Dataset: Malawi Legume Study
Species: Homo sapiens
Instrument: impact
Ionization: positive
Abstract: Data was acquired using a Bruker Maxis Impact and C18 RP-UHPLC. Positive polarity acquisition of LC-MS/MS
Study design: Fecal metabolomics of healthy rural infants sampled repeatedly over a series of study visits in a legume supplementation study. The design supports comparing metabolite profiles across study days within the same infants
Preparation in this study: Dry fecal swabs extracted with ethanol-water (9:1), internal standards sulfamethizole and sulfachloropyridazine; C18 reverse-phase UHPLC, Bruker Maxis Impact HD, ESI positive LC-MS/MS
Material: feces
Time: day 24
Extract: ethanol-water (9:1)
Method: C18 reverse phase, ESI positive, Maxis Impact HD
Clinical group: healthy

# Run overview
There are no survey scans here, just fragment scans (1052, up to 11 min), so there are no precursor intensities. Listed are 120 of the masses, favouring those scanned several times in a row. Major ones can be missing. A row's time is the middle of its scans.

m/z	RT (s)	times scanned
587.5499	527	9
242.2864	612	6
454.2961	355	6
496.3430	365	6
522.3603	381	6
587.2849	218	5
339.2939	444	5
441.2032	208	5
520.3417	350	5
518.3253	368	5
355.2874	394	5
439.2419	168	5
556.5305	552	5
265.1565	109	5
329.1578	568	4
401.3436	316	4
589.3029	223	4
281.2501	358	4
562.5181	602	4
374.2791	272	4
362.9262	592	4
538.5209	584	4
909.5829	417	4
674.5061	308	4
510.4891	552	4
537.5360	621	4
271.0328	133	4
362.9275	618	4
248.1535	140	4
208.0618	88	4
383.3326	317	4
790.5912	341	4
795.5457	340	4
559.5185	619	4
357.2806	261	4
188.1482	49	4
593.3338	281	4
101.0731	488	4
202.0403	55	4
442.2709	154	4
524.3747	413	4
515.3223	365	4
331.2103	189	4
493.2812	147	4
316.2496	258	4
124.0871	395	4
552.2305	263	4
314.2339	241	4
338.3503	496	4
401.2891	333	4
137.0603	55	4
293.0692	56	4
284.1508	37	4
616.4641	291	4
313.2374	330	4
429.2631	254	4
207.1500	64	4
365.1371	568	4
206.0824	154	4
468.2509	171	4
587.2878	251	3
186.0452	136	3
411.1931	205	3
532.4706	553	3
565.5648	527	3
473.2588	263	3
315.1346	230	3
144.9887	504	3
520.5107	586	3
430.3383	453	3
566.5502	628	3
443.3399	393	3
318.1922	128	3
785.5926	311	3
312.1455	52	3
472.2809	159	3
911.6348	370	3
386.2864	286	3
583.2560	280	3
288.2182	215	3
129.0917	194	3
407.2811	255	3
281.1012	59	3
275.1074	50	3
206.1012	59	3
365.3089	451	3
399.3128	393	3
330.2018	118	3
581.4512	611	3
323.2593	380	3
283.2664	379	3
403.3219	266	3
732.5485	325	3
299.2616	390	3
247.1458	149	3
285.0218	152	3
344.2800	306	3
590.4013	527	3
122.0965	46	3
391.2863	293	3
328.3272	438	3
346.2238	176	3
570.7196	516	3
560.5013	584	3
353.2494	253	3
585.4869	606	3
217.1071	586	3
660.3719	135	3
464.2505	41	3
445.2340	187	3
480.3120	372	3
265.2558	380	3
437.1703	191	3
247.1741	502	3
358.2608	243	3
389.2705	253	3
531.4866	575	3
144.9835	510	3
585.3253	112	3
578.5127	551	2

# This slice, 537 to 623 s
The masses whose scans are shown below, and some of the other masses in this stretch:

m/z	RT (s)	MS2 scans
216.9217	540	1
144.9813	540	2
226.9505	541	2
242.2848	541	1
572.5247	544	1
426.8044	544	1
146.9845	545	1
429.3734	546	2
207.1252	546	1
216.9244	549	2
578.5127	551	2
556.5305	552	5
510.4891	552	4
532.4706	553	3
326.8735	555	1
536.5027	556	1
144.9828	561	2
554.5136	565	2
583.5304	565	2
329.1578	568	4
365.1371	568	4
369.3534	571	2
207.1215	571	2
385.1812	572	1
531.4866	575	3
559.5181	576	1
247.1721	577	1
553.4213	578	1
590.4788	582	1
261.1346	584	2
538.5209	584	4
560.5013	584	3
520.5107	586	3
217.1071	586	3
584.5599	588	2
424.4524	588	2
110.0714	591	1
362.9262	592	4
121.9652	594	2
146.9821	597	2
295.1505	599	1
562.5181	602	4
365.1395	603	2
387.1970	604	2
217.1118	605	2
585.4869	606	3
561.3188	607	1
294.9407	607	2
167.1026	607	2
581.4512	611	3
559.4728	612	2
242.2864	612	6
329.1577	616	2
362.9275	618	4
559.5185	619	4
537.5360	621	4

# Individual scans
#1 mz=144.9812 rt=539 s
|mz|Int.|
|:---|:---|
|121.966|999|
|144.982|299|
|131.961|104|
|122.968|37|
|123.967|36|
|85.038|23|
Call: Reads as inorganic or metal-containing ion.

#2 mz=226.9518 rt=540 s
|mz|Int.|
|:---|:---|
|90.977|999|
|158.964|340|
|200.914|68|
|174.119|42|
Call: Reads as salt cluster ion. A better scan would help confirm this.

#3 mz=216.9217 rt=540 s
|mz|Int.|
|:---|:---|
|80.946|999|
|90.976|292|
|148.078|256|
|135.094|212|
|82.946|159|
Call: Best ion formula, uncertain: C5H4Cl3O3+.

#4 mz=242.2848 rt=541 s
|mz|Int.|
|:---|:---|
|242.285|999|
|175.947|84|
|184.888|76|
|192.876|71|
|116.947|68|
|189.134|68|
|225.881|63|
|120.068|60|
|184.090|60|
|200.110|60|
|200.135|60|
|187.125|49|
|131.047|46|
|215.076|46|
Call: Best ion formula, uncertain: C16H36N+.

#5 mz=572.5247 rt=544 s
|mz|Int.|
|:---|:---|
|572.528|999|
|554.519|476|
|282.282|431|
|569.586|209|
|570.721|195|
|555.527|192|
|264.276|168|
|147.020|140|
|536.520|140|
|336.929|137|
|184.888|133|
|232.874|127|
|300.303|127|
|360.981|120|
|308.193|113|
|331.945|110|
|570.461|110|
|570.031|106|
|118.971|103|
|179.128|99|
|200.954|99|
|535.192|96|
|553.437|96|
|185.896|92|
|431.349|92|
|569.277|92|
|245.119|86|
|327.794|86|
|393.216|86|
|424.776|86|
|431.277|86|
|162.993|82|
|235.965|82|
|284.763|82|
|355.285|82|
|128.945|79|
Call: Best ion formula, uncertain: C34H70NO5+. Some main peaks are unassigned, so the spectrum may be mixed.

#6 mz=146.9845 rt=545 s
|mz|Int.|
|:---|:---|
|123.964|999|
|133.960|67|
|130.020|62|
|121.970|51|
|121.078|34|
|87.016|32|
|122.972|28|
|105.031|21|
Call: Reads as inorganic or metal-containing ion.

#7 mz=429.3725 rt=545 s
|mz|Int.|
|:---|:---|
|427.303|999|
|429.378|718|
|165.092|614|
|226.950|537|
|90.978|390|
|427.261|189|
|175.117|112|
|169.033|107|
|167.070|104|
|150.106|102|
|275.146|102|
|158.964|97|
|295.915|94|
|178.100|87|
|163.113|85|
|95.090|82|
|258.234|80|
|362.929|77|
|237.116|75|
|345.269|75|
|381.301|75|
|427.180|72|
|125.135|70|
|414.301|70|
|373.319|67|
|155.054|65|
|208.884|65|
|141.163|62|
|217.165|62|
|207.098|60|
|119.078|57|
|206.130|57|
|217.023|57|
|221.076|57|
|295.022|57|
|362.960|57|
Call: By mass alone: 163.113 C11H15O+, 141.163 C10H21+.

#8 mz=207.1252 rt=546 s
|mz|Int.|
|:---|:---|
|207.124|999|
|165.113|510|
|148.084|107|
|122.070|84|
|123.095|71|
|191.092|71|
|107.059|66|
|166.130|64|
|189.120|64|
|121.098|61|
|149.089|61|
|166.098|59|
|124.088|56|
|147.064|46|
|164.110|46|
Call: Best ion formula, uncertain: C10H15N4O+.
Peaks:
- 207.124: precursor
- 191.092: C9H11N4O+
- 166.098: C8H12N3O+
- 165.113: C8H13N4+
- 122.070: C6H8N3+
- 107.059: C6H7N2+
Chance of each structure for C10H14N4O [M+H]+:
- 1-(4-pyrimidin-2-ylpiperazin-1-yl)ethanone, CC(=O)N1CCN(c2ncccn2)CC1, p=0.12
- none of these, p=0.88

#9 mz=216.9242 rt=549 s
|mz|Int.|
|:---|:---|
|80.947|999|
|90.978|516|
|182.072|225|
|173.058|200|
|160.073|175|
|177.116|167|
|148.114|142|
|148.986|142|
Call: Reads as inorganic or metal-containing ion.

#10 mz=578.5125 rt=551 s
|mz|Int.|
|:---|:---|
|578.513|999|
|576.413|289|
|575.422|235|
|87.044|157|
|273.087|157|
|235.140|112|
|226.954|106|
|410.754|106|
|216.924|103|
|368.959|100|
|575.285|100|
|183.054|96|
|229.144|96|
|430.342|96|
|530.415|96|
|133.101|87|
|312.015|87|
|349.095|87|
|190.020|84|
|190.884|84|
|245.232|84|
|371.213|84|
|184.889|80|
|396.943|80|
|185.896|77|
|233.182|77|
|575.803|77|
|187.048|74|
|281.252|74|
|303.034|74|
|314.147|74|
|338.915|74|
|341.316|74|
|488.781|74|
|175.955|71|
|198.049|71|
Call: Ion formula C34H69NNaO4+; adduct and structure open. This ion alone may not settle the call.

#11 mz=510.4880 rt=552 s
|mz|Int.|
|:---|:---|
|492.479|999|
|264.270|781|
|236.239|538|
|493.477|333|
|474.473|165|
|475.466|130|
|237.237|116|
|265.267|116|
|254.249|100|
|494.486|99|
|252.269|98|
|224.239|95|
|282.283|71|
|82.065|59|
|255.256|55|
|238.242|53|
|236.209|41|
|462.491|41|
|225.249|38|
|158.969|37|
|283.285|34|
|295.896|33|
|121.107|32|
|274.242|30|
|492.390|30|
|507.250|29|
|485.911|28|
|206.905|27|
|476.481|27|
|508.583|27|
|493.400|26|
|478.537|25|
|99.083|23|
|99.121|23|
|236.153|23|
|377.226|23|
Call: Likely formula C32H63NO3 ([M+H]+, ion C32H64NO3+). Likely class: Sphingolipids. A better scan would help confirm this.
Peaks:
- 492.479: C32H62NO2+
- 264.270: C18H34N+
- 254.249: C16H32NO+
- 252.269: C17H34N+
- 236.239: C16H30N+
- 82.065: C5H8N+

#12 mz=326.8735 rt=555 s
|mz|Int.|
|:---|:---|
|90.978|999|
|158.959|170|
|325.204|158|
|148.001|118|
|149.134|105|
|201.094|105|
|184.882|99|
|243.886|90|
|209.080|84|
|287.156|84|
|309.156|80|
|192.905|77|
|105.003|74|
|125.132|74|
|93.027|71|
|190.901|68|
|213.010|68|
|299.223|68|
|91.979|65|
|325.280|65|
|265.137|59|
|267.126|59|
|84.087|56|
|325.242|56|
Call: Reads as salt cluster ion (C2H4O4Cl2F3Na3K+). A better scan would help confirm this.

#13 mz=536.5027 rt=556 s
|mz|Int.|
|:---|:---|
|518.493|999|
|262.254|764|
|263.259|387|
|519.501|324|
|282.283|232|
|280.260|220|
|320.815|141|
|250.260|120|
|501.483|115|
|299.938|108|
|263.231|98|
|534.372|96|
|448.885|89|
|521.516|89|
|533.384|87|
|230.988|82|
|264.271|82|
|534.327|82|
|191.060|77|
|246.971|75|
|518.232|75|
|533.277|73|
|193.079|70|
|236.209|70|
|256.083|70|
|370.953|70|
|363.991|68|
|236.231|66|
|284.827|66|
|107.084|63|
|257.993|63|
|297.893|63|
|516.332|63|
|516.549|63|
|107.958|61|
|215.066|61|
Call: Likely formula C34H65NO3 ([M+H]+, ion C34H66NO3+). Likely class: Sphingolipids.
Peaks:
- 518.493: C34H64NO2+
- 262.254: C18H32N+
- 107.084: C8H11+

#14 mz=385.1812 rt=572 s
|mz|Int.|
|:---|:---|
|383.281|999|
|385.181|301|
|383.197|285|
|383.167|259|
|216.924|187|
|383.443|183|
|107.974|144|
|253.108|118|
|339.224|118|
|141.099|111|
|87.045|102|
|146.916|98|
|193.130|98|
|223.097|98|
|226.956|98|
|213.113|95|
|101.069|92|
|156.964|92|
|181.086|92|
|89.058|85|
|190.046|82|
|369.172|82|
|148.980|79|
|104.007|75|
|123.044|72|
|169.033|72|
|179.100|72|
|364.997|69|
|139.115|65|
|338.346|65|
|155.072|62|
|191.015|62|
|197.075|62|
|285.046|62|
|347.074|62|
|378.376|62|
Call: By mass alone: 89.058 C4H9O2+, 87.045 C4H7O2+.

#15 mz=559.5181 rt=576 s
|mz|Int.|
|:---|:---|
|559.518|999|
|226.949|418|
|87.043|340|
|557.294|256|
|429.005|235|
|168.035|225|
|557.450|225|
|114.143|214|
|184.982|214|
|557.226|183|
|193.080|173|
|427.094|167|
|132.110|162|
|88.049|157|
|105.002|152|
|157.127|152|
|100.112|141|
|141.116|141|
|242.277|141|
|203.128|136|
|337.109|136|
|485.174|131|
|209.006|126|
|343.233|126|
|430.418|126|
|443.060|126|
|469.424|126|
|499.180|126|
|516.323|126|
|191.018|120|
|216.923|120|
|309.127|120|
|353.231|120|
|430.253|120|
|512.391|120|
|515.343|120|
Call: By mass alone: 100.112 C6H14N+, 87.043 C4H7O2+.

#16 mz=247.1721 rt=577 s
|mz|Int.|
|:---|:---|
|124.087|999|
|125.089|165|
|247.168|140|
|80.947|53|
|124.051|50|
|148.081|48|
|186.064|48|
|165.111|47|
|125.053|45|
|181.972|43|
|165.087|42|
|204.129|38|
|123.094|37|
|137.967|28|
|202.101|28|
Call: The ion at 124.087 would be the monomer if this is a proton-bound dimer. Tentative formulas, best first: C13H27O2S+ 0.10.

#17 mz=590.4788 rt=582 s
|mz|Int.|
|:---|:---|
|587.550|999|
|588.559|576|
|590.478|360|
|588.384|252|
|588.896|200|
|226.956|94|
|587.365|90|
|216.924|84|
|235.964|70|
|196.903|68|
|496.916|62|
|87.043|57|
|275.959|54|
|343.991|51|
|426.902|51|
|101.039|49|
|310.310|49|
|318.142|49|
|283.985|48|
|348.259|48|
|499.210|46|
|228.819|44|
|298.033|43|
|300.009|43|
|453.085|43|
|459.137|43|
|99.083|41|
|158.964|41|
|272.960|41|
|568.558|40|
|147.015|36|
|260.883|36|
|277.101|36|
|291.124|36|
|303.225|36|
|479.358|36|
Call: Best ion formula, uncertain: C36H64NO5+. A better scan would help confirm this. Some main peaks are unassigned, so the spectrum may be mixed.

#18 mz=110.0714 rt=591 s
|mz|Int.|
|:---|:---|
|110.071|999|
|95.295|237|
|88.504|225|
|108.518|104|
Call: Best ion formula, uncertain: C5H8N3+. A better scan would help confirm this.

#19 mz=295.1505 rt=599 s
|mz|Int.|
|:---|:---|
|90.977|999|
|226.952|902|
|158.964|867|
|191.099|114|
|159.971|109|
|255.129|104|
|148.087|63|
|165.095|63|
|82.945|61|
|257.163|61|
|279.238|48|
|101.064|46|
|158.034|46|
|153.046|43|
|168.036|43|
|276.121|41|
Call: Reads as inorganic or metal-containing ion. A better scan would help confirm this.

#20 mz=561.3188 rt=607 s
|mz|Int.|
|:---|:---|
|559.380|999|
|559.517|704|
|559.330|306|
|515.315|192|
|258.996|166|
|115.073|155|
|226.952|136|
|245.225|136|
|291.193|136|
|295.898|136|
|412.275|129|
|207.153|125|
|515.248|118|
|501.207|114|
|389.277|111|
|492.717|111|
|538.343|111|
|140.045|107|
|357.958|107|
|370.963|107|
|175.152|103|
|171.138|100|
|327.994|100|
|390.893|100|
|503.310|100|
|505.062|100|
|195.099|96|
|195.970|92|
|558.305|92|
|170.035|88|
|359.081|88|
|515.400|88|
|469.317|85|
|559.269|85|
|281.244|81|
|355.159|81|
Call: Precursor loses CH2O2 to 515.315. By mass alone: 140.045 C5H6N3O2+.

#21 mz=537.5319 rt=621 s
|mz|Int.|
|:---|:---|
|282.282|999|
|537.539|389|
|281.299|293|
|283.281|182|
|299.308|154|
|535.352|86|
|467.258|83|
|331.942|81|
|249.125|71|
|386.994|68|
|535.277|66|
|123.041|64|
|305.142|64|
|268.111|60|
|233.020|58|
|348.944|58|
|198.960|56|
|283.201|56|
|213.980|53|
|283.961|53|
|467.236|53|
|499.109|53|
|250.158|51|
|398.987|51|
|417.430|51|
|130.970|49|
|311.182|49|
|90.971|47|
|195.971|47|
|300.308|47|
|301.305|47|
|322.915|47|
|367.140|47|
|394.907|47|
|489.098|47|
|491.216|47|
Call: Best ion formula, uncertain: C34H69N2O2+. A better scan would help confirm this.

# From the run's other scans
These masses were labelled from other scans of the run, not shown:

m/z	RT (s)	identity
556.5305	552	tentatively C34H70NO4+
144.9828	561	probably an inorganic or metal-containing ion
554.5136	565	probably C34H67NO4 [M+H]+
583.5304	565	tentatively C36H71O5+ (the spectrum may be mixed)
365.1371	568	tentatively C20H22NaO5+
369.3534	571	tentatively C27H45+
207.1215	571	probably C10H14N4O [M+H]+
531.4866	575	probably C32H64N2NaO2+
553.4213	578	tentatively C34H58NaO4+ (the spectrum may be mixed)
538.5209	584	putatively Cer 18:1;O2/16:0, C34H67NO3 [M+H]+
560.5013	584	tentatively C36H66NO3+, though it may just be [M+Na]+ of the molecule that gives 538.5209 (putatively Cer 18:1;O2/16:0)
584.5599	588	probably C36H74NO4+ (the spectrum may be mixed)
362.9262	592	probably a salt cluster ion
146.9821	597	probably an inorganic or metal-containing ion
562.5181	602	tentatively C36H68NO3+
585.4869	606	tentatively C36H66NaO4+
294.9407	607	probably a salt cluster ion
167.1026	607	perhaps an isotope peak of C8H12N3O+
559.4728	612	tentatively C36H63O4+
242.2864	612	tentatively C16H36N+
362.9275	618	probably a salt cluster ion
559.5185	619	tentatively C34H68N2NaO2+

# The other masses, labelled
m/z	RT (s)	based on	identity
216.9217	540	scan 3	tentatively C5H4Cl3O3+
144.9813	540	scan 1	probably an inorganic or metal-containing ion
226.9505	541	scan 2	probably a salt cluster ion
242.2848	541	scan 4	tentatively C16H36N+
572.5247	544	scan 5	tentatively C34H70NO5+ (the spectrum may be mixed)
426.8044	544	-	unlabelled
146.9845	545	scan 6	probably an inorganic or metal-containing ion
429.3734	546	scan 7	unlabelled
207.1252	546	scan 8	tentatively C10H15N4O+
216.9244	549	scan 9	probably an inorganic or metal-containing ion
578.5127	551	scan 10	probably C34H69NNaO4+
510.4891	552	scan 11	probably C32H63NO3 [M+H]+
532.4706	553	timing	probably [M+Na]+ of the molecule that gives 510.4891 (C32H63NO3)
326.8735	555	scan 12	probably a salt cluster ion
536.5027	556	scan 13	probably C34H65NO3 [M+H]+
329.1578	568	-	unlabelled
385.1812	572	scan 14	unlabelled
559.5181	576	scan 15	unlabelled
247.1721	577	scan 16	unlabelled
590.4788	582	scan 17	tentatively C36H64NO5+ (the spectrum may be mixed)
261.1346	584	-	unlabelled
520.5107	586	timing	probably [M+H-H2O]+ of the molecule that gives 538.5209 (putatively Cer 18:1;O2/16:0)
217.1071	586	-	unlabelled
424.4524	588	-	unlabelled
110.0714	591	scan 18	tentatively C5H8N3+
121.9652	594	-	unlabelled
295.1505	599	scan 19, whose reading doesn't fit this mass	unlabelled
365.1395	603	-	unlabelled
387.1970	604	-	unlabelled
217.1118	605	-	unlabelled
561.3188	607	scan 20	unlabelled
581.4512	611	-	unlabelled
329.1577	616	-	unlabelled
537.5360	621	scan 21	tentatively C34H69N2O2+

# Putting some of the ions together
- At 552 s, 2 masses probably come from one molecule, C32H63NO3: 510.4891 [M+H]+ and 532.4706 [M+Na]+.
- At 584 s, 2 masses probably come from one molecule, putatively Cer 18:1;O2/16:0 (C34H67NO3): 538.5209 [M+H]+ and 520.5107 [M+H-H2O]+.